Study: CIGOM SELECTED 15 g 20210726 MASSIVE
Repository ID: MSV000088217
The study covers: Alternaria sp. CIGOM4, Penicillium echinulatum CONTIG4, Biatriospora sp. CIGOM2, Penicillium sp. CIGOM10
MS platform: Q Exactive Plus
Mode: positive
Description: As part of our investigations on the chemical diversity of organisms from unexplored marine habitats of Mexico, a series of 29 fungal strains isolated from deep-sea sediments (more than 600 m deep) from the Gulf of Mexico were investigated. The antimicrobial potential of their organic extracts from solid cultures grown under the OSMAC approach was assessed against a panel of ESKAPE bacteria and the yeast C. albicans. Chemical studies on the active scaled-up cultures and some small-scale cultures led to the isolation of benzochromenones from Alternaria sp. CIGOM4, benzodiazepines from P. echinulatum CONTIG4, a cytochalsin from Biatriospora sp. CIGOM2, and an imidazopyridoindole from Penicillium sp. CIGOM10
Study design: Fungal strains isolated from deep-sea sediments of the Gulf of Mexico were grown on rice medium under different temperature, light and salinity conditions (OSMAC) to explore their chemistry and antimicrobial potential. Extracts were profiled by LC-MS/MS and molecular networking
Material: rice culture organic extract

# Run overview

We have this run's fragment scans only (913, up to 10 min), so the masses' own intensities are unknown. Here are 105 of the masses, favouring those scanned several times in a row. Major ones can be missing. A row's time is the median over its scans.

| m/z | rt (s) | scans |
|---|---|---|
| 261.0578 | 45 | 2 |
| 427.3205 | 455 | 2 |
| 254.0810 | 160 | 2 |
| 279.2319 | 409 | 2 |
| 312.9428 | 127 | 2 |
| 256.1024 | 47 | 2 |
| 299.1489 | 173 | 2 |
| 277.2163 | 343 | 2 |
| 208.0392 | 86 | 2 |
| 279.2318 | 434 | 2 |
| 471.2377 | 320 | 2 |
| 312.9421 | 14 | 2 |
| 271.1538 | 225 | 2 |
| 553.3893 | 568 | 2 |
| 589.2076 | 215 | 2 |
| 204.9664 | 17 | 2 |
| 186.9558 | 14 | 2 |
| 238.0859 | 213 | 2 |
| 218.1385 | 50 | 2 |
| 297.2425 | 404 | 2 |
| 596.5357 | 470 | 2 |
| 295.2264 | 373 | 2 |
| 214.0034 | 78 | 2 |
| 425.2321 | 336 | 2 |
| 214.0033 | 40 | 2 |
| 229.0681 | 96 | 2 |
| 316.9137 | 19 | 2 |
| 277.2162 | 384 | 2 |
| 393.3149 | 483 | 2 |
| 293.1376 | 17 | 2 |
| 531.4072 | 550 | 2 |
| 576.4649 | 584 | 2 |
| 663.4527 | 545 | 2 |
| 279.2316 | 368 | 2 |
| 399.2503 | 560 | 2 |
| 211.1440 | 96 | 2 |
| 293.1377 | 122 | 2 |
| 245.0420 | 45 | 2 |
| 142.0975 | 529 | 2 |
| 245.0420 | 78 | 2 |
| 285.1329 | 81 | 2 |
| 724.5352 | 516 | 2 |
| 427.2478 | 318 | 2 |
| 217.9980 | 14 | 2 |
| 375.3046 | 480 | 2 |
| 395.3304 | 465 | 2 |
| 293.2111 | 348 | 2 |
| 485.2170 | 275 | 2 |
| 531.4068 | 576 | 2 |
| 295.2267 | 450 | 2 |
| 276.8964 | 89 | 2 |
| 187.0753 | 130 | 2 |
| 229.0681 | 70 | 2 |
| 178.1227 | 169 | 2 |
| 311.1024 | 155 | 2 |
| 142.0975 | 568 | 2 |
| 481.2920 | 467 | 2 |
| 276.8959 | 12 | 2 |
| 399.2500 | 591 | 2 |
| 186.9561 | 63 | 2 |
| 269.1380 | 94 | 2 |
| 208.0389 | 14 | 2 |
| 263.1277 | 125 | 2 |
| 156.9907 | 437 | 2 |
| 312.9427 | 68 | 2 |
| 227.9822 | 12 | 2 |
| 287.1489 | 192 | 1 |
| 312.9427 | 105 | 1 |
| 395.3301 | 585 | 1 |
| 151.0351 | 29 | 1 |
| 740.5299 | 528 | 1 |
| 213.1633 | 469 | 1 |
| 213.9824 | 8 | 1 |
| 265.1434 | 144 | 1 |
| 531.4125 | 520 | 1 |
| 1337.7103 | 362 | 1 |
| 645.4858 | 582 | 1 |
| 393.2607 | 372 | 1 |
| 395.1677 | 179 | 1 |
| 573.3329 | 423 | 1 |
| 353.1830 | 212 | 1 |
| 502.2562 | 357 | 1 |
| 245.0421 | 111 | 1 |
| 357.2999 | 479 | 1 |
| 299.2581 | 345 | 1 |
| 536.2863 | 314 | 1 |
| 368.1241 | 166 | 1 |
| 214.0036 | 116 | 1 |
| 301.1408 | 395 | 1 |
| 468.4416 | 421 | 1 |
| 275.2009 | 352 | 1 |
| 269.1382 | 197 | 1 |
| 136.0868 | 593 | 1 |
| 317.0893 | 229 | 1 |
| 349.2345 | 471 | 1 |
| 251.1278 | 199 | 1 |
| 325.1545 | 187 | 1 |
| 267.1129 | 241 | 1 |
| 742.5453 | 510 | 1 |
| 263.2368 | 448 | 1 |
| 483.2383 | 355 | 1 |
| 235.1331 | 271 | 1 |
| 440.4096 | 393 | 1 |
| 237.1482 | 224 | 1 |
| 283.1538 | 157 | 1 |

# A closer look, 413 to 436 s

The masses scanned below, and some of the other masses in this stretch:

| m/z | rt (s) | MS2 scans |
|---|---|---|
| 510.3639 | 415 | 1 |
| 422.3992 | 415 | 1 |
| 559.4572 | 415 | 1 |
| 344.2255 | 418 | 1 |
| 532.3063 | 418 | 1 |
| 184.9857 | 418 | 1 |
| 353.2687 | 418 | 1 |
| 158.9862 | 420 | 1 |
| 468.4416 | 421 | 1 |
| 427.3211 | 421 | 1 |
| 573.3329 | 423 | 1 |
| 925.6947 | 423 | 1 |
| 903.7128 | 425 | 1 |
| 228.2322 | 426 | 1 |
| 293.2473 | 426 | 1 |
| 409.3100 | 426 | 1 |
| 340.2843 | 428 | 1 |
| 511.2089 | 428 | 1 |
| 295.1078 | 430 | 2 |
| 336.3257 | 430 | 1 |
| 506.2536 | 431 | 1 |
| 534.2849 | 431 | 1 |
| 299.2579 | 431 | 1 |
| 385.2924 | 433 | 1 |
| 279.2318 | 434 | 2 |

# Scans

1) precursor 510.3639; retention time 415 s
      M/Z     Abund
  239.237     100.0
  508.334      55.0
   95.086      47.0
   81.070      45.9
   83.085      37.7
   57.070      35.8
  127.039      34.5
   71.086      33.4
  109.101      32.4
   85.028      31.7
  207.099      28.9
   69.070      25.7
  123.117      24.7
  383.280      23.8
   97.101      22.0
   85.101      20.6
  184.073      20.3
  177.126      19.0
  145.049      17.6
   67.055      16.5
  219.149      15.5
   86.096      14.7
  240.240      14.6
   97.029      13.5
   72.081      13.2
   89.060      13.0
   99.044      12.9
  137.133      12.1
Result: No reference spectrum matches. Formula: undetermined. By mass alone: 145.049 C6H9O4+, 137.133 C10H17+, 127.039 C6H7O3+, 123.117 C9H15+, 109.101 C8H13+, 99.044 C5H7O2+, 97.101 C7H13+, 97.029 C5H5O2+, 95.086 C7H11+, 89.060 C4H9O2+, 86.096 C5H12N+, 85.101 C6H13+, 85.028 C4H5O2+, 83.085 C6H11+, 81.070 C6H9+, 72.081 C4H10N+, 71.086 C5H11+, 69.070 C5H9+, 67.055 C5H7+, 57.070 C4H9+.

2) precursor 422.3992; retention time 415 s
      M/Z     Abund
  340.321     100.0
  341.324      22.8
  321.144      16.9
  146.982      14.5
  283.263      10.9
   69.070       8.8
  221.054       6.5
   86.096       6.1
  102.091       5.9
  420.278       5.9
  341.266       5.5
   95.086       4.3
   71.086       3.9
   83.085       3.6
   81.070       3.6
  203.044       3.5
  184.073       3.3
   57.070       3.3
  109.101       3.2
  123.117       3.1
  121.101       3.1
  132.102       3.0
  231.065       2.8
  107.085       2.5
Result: Composition C27H52NO2+; not identified further. Confidence 0.96.
Assigned peaks: 69.070 C5H9+ | 86.096 C5H12N+ | 95.086 C7H11+ | 102.091 C5H12NO+ | 283.263 C18H35O2+ | 340.321 C21H42NO2+ loss of C6H10

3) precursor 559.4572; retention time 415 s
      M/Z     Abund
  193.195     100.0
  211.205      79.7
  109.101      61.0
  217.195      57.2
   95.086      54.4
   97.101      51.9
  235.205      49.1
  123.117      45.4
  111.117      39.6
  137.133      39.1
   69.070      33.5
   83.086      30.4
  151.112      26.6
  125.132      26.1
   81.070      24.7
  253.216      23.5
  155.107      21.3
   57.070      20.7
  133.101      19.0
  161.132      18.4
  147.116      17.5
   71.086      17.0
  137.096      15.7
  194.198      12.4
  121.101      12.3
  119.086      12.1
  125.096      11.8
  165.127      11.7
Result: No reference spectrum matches. Ranked ion formulas (unconfirmed): C32H63O7+ 0.85. If right, neutral C32H62O7, [M+H]+. If C32H63O7+: peaks explained: 253.216 C16H29O2+, 235.205 C16H27O+, 217.195 C16H25+, 211.205 C14H27O+, 193.195 C14H25+, 165.127 C11H17O+, 161.132 C12H17+, 155.107 C9H15O2+, 151.112 C10H15O+, 147.116 C11H15+, 137.133 C10H17+, 137.096 C9H13O+, 133.101 C10H13+, 125.132 C9H17+, 125.096 C8H13O+, 123.117 C9H15+, 121.101 C9H13+, 119.086 C9H11+, 111.117 C8H15+, 109.101 C8H13+, 97.101 C7H13+, 95.086 C7H11+, 83.086 C6H11+, 81.070 C6H9+, 71.086 C5H11+, 69.070 C5H9+, 57.070 C4H9+.

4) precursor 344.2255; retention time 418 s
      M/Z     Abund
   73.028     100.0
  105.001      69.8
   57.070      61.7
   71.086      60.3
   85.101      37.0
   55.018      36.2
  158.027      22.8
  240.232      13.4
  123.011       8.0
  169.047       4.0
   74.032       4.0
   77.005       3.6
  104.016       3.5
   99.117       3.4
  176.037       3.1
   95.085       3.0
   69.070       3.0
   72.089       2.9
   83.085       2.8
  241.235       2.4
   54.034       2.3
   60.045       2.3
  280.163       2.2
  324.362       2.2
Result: Ion C18H34NO3S+, likely [M+H]+ of C18H33NO3S; structure open. Confidence 0.70.
Assigned peaks: 55.018 C3H3O+ | 57.070 C4H9+ | 71.086 C5H11+ | 73.028 C3H5O2+ | 85.101 C6H13+ | 105.001 C3H5O2S+ | 123.011 C3H7O3S+ | 158.027 C6H8NO2S+ | 240.232 C15H30NO+
Possible structures for C18H33NO3S [M+H]+ (probability): 15% CCCCCCCCCCCCOC(=O)CCS(=O)CCC#N (in silico) | 85% not listed

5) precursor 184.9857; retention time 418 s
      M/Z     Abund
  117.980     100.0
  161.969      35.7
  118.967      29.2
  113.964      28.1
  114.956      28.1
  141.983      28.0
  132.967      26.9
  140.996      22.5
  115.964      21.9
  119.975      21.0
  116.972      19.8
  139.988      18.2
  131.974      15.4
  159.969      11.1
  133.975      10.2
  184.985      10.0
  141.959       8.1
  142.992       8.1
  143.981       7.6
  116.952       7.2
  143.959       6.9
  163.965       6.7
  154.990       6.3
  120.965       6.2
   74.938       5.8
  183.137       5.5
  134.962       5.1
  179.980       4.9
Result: Likely inorganic or metal-containing ion. Confidence 0.65.

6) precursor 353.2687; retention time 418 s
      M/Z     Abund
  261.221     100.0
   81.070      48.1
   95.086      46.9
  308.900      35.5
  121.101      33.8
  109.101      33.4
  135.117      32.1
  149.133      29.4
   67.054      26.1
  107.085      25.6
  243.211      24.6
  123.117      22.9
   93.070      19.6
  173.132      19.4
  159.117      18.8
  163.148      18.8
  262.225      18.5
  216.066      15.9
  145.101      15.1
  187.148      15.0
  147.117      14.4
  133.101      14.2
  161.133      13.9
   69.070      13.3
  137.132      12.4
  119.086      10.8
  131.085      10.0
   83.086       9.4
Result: [M+H]+ of MG 18:3, C21H36O4. Confidence 0.93.
Assigned peaks: 67.054 C5H7+ | 69.070 C5H9+ | 81.070 C6H9+ | 83.086 C6H11+ | 93.070 C7H9+ | 95.086 C7H11+ | 107.085 C8H11+ | 109.101 C8H13+ | 119.086 C9H11+ | 121.101 C9H13+ | 123.117 C9H15+ | 131.085 C10H11+ | 133.101 C10H13+ | 135.117 C10H15+ | 137.132 C10H17+ | 145.101 C11H13+ | 147.117 C11H15+ | 149.133 C11H17+ | 159.117 C12H15+ | 161.133 C12H17+ | 163.148 C12H19+ | 173.132 C13H17+ | 187.148 C14H19+ | 243.211 C18H27+ | 261.221 C18H29O+ loss of C3H8O3

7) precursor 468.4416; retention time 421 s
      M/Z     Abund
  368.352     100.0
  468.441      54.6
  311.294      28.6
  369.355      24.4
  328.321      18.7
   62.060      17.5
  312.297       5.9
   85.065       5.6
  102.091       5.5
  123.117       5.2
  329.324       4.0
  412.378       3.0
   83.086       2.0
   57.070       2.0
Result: Likely CCCCCCCCCCCCCCCCCC(=O)OCCN1C(C)(C)CC(O)CC1(C)C or a close isomer (C29H57NO3, [M+H]+). Confidence 0.70.
Assigned peaks: 62.060 C2H8NO+ | 85.065 C5H9O+ | 102.091 C5H12NO+ | 123.117 C9H15+ | 311.294 C20H39O2+ | 328.321 C20H42NO2+ | 368.352 C23H46NO2+ | 468.441 C29H58NO3+ (precursor)

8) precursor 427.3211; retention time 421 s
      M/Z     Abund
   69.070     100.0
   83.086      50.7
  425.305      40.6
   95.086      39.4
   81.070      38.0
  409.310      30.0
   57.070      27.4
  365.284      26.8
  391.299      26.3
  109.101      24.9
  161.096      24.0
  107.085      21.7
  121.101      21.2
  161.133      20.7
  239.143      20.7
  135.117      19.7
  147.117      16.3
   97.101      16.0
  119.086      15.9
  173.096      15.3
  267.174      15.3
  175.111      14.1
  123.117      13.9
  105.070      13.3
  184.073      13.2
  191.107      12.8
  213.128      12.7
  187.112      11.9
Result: Ion C28H43O3+, likely [M+H]+ of C28H42O3; structure open. Confidence 0.77.
Assigned peaks: 57.070 C4H9+ | 69.070 C5H9+ | 81.070 C6H9+ | 83.086 C6H11+ | 95.086 C7H11+ | 97.101 C7H13+ | 105.070 C8H9+ | 107.085 C8H11+ | 109.101 C8H13+ | 119.086 C9H11+ | 121.101 C9H13+ | 123.117 C9H15+ | 135.117 C10H15+ | 147.117 C11H15+ | 161.096 C11H13O+ | 161.133 C12H17+ | 173.096 C12H13O+ | 175.111 C12H15O+ | 187.112 C13H15O+ | 191.107 C12H15O2+ | 213.128 C15H17O+ | 239.143 C17H19O+ | 267.174 C19H23O+ | 365.284 C26H37O+ loss of C2H6O2 | 391.299 C28H39O+ loss of 2 H2O | 409.310 C28H41O2+ loss of H2O
Possible structures for C28H42O3 [M+H]+ (probability): 7% 5,8-Epidioxyergosta-6,9(11),22-trien-3-ol, CC(C)C(C)C=CC(C)C1CCC2C34C=CC5(CC(O)CCC5(C)C3=CCC12C)OO4 | 6% CC(C)C(C)C=CC(C)C1CCC2C3C(=O)C4OC45CC(O)CCC5(C)C3=CCC12C | 87% not listed

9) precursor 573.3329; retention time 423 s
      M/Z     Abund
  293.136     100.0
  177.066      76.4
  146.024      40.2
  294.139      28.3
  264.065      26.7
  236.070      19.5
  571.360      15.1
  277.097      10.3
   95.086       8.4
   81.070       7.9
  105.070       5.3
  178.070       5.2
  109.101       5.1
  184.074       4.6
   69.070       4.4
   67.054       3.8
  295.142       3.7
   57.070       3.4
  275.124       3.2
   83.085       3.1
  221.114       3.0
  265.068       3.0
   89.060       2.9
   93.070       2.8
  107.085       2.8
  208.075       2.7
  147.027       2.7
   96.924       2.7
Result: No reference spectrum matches. Formula: undetermined. By mass alone: 109.101 C8H13+, 105.070 C8H9+, 95.086 C7H11+, 81.070 C6H9+.

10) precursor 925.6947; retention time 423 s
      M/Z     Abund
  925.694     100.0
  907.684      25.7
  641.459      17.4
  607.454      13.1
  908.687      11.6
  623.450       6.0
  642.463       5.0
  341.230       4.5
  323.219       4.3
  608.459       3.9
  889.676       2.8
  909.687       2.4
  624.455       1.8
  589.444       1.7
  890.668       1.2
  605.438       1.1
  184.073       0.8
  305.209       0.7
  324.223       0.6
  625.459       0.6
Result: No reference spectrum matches. Formula: undetermined. Losses from the precursor: H2O to 907.684, 2 H2O to 889.676.

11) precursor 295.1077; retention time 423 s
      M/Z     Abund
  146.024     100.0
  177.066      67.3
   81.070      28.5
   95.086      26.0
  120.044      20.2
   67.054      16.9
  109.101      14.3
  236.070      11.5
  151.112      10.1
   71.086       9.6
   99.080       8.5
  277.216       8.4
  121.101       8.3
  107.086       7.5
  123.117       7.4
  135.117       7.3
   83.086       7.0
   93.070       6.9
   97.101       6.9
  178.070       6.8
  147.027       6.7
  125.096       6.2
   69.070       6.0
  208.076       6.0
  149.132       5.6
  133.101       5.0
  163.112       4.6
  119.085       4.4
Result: Likely cyclopenin, CN1C(=O)c2ccccc2N=C(O)C12OC2c1ccccc1 or a close isomer (C17H14N2O3, [M+H]+). Confidence 0.89. Likely class: Benzodiazepines.
Assigned peaks: 67.054 C5H7+ | 69.070 C5H9+ | 81.070 C6H9+ | 93.070 C7H9+ | 119.085 C9H11+ | 120.044 C7H6NO+ | 177.066 C9H9N2O2+ | 208.076 C14H10NO+ loss of C3H5NO2 | 236.070 C15H10NO2+ loss of C2H5NO
Possible structures for C17H14N2O3 [M+H]+ (probability): 30% cyclopenin, CN1C(=O)c2ccccc2N=C(O)C12OC2c1ccccc1 | 70% not listed

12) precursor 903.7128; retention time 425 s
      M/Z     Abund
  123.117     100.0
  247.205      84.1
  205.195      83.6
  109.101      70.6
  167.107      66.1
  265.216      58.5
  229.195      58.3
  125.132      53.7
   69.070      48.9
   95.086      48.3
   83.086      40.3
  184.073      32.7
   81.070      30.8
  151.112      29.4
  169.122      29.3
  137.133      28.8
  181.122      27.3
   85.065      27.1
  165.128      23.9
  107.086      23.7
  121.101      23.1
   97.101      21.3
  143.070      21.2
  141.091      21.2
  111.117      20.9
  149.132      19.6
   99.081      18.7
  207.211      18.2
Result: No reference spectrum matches. Formula: undetermined. By mass alone: 169.122 C10H17O2+, 167.107 C10H15O2+, 165.128 C11H17O+, 151.112 C10H15O+, 149.132 C11H17+, 143.070 C7H11O3+, 141.091 C8H13O2+, 137.133 C10H17+, 125.132 C9H17+, 123.117 C9H15+, 121.101 C9H13+, 111.117 C8H15+, 109.101 C8H13+, 107.086 C8H11+, 99.081 C6H11O+, 97.101 C7H13+, 95.086 C7H11+, 85.065 C5H9O+, 83.086 C6H11+, 81.070 C6H9+, 69.070 C5H9+.

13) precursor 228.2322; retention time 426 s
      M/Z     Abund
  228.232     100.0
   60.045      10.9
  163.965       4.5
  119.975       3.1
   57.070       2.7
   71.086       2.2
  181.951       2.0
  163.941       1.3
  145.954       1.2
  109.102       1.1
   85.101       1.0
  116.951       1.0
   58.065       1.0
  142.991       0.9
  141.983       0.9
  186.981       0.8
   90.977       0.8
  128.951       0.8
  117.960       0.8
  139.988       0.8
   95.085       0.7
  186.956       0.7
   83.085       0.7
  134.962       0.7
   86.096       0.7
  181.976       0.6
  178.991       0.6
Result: Ion C14H30NO+, likely [M+H]+ of C14H29NO; structure open. Confidence 0.84.
Assigned peaks: 57.070 C4H9+ | 58.065 C3H8N+ | 60.045 C2H6NO+ | 71.086 C5H11+ | 83.085 C6H11+ | 85.101 C6H13+ | 86.096 C5H12N+ | 95.085 C7H11+ | 109.102 C8H13+ | 228.232 C14H30NO+ (precursor)
Possible structures for C14H29NO [M+H]+ (probability): 26% N-dodecylacetamide, CCCCCCCCCCCCNC(C)=O | 74% not listed

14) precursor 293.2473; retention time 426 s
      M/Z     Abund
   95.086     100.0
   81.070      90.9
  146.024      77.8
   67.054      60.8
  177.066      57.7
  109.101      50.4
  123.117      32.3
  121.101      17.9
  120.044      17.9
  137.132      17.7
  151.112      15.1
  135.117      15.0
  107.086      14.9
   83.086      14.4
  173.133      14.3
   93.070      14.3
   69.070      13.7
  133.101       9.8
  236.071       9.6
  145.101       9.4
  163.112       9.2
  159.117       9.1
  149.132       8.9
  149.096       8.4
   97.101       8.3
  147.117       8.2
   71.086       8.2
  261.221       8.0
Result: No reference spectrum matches. Formula: undetermined. By mass alone: 163.112 C11H15O+, 151.112 C10H15O+, 149.132 C11H17+, 149.096 C10H13O+, 147.117 C11H15+, 137.132 C10H17+, 135.117 C10H15+, 133.101 C10H13+, 123.117 C9H15+, 121.101 C9H13+, 109.101 C8H13+, 107.086 C8H11+, 97.101 C7H13+, 95.086 C7H11+, 93.070 C7H9+, 83.086 C6H11+, 81.070 C6H9+, 71.086 C5H11+, 69.070 C5H9+, 67.054 C5H7+.

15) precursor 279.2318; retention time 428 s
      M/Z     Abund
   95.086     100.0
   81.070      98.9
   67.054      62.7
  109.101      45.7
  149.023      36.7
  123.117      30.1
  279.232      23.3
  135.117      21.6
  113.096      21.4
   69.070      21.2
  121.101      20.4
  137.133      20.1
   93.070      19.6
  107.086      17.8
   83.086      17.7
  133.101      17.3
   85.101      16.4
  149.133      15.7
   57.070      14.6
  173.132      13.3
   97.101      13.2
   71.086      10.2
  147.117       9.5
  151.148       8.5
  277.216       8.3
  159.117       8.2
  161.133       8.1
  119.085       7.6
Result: Composition C18H31O2+; not identified further. Confidence 1.00.
Assigned peaks: 57.070 C4H9+ | 67.054 C5H7+ | 69.070 C5H9+ | 71.086 C5H11+ | 81.070 C6H9+ | 83.086 C6H11+ | 85.101 C6H13+ | 93.070 C7H9+ | 95.086 C7H11+ | 97.101 C7H13+ | 107.086 C8H11+ | 109.101 C8H13+ | 113.096 C7H13O+ | 119.085 C9H11+ | 121.101 C9H13+ | 123.117 C9H15+ | 133.101 C10H13+ | 135.117 C10H15+ | 137.133 C10H17+ | 147.117 C11H15+ | 149.133 C11H17+ | 151.148 C11H19+ | 161.133 C12H17+ | 279.232 C18H31O2+ (precursor)

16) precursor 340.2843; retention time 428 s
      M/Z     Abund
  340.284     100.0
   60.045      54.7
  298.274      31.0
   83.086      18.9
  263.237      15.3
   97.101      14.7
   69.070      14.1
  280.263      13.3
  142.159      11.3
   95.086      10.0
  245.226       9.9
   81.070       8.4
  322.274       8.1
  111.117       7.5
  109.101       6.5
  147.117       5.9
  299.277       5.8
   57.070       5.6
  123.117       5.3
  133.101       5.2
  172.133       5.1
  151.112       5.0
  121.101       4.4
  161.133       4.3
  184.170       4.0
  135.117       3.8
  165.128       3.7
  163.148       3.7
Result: Ion C20H38NO3+, likely [M+H]+ of C20H37NO3; structure open. Confidence 0.80.
Assigned peaks: 57.070 C4H9+ | 60.045 C2H6NO+ | 69.070 C5H9+ | 81.070 C6H9+ | 83.086 C6H11+ | 95.086 C7H11+ | 97.101 C7H13+ | 109.101 C8H13+ | 111.117 C8H15+ | 121.101 C9H13+ | 123.117 C9H15+ | 133.101 C10H13+ | 135.117 C10H15+ | 142.159 C9H20N+ | 147.117 C11H15+ | 151.112 C10H15O+ | 161.133 C12H17+ | 163.148 C12H19+ | 165.128 C11H17O+ | 172.133 C9H18NO2+ | 184.170 C11H22NO+ | 245.226 C18H29+ | 263.237 C18H31O+ loss of C2H7NO2 | 280.263 C18H34NO+ loss of C2H4O2 | 298.274 C18H36NO2+ loss of C2H2O | 322.274 C20H36NO2+ loss of H2O | 340.284 C20H38NO3+ (precursor)

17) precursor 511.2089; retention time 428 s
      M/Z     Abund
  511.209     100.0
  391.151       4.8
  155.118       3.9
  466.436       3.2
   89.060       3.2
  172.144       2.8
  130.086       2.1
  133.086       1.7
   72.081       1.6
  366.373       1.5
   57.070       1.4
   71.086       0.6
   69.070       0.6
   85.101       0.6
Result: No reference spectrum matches. Formula: undetermined. By mass alone: 172.144 C8H18N3O+, 155.118 C8H15N2O+, 133.086 C6H13O3+, 130.086 C6H12NO2+, 89.060 C4H9O2+, 85.101 C6H13+, 72.081 C4H10N+, 71.086 C5H11+, 69.070 C5H9+, 57.070 C4H9+.

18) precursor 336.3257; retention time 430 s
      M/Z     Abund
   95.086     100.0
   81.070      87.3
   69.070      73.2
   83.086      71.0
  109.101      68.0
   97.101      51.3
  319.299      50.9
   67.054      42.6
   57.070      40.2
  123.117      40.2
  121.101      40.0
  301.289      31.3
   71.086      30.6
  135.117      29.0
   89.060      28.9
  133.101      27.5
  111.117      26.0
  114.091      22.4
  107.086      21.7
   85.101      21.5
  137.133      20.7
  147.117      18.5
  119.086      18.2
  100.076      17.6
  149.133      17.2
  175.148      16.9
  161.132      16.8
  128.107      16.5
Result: A weak lead: FA 22:2 amide, C22H41NO, [M+H]+. Confidence 0.61.
Assigned peaks: 57.070 C4H9+ | 67.054 C5H7+ | 69.070 C5H9+ | 71.086 C5H11+ | 81.070 C6H9+ | 83.086 C6H11+ | 85.101 C6H13+ | 95.086 C7H11+ | 97.101 C7H13+ | 100.076 C5H10NO+ | 107.086 C8H11+ | 109.101 C8H13+ | 111.117 C8H15+ | 114.091 C6H12NO+ | 119.086 C9H11+ | 121.101 C9H13+ | 123.117 C9H15+ | 128.107 C7H14NO+ | 133.101 C10H13+ | 135.117 C10H15+ | 137.133 C10H17+ | 147.117 C11H15+ | 149.133 C11H17+ | 161.132 C12H17+ | 175.148 C13H19+ | 301.289 C22H37+ loss of H2O + NH3 | 319.299 C22H39O+ loss of NH3

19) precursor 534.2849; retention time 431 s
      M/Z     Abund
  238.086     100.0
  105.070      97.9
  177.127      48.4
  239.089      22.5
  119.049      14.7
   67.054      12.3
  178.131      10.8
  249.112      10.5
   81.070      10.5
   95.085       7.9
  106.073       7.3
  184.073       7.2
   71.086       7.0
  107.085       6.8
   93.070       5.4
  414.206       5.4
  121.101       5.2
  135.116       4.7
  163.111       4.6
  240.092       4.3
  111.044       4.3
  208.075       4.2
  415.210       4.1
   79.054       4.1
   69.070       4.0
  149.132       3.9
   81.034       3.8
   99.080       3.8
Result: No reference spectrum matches. Formula: undetermined. By mass alone: 121.101 C9H13+, 107.085 C8H11+, 105.070 C8H9+, 95.085 C7H11+, 93.070 C7H9+, 81.070 C6H9+, 71.086 C5H11+, 67.054 C5H7+.

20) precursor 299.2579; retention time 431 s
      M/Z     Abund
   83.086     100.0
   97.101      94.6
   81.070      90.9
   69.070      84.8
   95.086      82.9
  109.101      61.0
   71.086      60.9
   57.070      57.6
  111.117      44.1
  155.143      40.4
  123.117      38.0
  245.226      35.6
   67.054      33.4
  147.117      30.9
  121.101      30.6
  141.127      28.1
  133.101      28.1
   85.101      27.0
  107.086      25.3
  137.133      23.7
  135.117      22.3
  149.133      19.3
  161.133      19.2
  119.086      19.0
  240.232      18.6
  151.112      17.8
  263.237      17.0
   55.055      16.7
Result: Composition C18H35O3+; not identified further. Confidence 1.00.
Assigned peaks: 55.055 C4H7+ | 57.070 C4H9+ | 67.054 C5H7+ | 69.070 C5H9+ | 71.086 C5H11+ | 81.070 C6H9+ | 83.086 C6H11+ | 85.101 C6H13+ | 95.086 C7H11+ | 97.101 C7H13+ | 107.086 C8H11+ | 109.101 C8H13+ | 111.117 C8H15+ | 119.086 C9H11+ | 121.101 C9H13+ | 123.117 C9H15+ | 133.101 C10H13+ | 135.117 C10H15+ | 137.133 C10H17+ | 141.127 C9H17O+ | 147.117 C11H15+ | 149.133 C11H17+ | 151.112 C10H15O+ | 155.143 C10H19O+ | 161.133 C12H17+ | 245.226 C18H29+ loss of 3 H2O | 263.237 C18H31O+ loss of 2 H2O

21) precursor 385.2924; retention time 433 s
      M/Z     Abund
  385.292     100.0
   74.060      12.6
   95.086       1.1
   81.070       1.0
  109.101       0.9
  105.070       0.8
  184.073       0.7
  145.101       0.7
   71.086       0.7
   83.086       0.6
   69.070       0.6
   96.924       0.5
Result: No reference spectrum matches. Formula: undetermined. By mass alone: 145.101 C11H13+, 109.101 C8H13+, 105.070 C8H9+, 95.086 C7H11+, 83.086 C6H11+, 81.070 C6H9+, 74.060 C3H8NO+, 71.086 C5H11+.

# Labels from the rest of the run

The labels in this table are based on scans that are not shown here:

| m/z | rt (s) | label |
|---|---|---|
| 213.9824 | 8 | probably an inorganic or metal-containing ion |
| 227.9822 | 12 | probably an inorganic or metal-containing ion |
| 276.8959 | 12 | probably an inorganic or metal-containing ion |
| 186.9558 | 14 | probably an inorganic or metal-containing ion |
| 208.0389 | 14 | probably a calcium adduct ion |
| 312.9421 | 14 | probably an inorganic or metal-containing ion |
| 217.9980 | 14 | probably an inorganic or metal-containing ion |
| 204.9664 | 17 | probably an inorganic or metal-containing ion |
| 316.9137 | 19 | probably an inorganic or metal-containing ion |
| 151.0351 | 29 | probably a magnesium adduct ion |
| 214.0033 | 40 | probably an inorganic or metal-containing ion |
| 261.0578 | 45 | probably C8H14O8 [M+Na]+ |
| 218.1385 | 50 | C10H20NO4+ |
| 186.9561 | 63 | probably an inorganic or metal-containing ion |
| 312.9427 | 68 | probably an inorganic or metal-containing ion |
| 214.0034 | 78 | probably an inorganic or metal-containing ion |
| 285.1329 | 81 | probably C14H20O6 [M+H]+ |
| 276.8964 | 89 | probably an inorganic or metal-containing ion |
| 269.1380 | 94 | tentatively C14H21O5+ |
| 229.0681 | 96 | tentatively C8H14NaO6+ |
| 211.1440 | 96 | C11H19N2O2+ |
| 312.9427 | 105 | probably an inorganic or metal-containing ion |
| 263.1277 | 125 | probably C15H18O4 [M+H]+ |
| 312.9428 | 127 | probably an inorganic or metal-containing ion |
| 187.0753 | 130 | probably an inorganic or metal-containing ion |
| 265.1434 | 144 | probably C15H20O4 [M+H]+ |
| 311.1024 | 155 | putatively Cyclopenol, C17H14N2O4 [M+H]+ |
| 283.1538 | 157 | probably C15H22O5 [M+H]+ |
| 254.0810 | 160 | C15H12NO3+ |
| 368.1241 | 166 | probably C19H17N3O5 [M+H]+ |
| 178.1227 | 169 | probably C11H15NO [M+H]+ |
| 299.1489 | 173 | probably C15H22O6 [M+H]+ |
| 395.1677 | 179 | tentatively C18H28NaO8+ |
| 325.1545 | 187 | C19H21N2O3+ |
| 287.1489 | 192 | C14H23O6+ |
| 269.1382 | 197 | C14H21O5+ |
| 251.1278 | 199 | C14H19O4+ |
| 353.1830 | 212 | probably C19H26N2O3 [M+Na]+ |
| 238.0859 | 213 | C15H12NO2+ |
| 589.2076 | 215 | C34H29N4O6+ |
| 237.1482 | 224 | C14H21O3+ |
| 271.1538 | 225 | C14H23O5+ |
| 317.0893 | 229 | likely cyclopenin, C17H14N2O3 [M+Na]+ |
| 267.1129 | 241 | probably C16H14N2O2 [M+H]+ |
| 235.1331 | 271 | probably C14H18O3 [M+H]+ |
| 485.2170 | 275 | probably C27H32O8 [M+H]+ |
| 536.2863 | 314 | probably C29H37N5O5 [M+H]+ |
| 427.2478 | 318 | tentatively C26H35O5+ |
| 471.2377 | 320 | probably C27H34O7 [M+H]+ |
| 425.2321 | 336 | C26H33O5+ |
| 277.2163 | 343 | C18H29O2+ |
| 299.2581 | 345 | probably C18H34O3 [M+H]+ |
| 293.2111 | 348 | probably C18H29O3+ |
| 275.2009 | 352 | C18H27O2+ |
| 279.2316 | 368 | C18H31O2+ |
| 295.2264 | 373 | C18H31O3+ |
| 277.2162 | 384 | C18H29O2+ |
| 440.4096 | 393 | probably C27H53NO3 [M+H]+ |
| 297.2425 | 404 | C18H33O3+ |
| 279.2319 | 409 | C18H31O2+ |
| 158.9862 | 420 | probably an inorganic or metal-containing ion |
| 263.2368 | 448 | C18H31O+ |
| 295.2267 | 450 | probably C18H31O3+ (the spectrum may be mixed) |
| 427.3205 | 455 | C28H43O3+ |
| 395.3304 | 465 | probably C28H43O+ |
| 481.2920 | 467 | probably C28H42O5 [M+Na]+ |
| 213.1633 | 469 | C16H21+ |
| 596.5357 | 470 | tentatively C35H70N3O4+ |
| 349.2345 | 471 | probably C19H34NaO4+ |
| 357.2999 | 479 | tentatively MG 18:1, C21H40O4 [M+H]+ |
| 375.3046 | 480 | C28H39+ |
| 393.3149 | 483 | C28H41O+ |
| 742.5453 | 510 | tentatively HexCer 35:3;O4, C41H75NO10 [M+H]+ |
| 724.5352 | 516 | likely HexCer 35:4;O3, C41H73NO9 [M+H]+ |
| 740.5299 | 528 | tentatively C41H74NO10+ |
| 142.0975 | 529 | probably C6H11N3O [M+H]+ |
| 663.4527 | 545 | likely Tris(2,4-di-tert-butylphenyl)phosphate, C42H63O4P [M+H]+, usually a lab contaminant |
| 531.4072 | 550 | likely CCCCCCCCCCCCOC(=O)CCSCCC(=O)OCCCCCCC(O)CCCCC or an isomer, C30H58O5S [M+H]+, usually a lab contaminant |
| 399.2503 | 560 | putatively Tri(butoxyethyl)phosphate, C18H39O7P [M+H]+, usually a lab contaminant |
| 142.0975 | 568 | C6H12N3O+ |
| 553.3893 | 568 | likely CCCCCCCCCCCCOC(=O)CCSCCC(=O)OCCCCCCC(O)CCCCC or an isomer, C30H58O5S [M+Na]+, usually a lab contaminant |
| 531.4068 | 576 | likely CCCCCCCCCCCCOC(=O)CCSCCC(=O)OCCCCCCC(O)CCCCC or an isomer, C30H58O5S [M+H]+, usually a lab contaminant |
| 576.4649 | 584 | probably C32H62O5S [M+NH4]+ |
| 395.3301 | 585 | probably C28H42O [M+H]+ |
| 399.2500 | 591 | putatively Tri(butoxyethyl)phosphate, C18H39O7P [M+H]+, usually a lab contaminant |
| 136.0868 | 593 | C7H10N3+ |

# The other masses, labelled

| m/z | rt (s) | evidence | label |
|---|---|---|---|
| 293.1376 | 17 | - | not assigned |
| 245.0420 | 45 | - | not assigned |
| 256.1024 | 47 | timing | probably [M+NH4]+ of the molecule that gives 261.0578 (C8H14O8) |
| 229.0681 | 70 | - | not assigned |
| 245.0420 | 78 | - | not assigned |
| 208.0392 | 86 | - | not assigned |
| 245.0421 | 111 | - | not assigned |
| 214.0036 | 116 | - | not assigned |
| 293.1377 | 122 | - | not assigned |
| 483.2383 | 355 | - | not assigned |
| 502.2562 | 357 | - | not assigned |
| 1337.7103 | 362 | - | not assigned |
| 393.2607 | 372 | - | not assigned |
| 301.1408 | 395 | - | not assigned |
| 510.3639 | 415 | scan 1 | not assigned |
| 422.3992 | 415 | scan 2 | C27H52NO2+ |
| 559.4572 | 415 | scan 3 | not assigned |
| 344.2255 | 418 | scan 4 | probably C18H33NO3S [M+H]+ |
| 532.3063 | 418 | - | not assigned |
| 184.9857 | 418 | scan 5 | probably an inorganic or metal-containing ion |
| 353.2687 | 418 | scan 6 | MG 18:3, C21H36O4 [M+H]+ |
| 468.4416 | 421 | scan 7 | likely CCCCCCCCCCCCCCCCCC(=O)OCCN1C(C)(C)CC(O)CC1(C)C or an isomer, C29H57NO3 [M+H]+, usually a lab contaminant |
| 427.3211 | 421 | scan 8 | probably C28H42O3 [M+H]+ |
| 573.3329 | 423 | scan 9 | not assigned |
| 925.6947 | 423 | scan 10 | not assigned |
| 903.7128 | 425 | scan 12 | not assigned |
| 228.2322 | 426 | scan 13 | probably C14H29NO [M+H]+ |
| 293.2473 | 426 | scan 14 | not assigned |
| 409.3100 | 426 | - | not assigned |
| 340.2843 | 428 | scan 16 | probably C20H37NO3 [M+H]+ |
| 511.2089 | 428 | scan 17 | not assigned |
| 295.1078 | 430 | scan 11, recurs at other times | likely cyclopenin or an isomer, C17H14N2O3 [M+H]+ (perhaps background, or a peak's tail) |
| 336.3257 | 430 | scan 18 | tentatively FA 22:2 amide, C22H41NO [M+H]+, usually a lab contaminant |
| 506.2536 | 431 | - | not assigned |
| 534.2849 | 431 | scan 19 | not assigned |
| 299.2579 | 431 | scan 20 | C18H35O3+ |
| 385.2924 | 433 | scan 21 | not assigned |
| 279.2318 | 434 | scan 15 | C18H31O2+ |
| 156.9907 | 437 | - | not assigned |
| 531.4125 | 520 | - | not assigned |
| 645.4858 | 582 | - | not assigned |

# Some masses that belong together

- At 45 s, 2 masses probably come from one molecule, C8H14O8: 261.0578 [M+Na]+ and 256.1024 [M+NH4]+.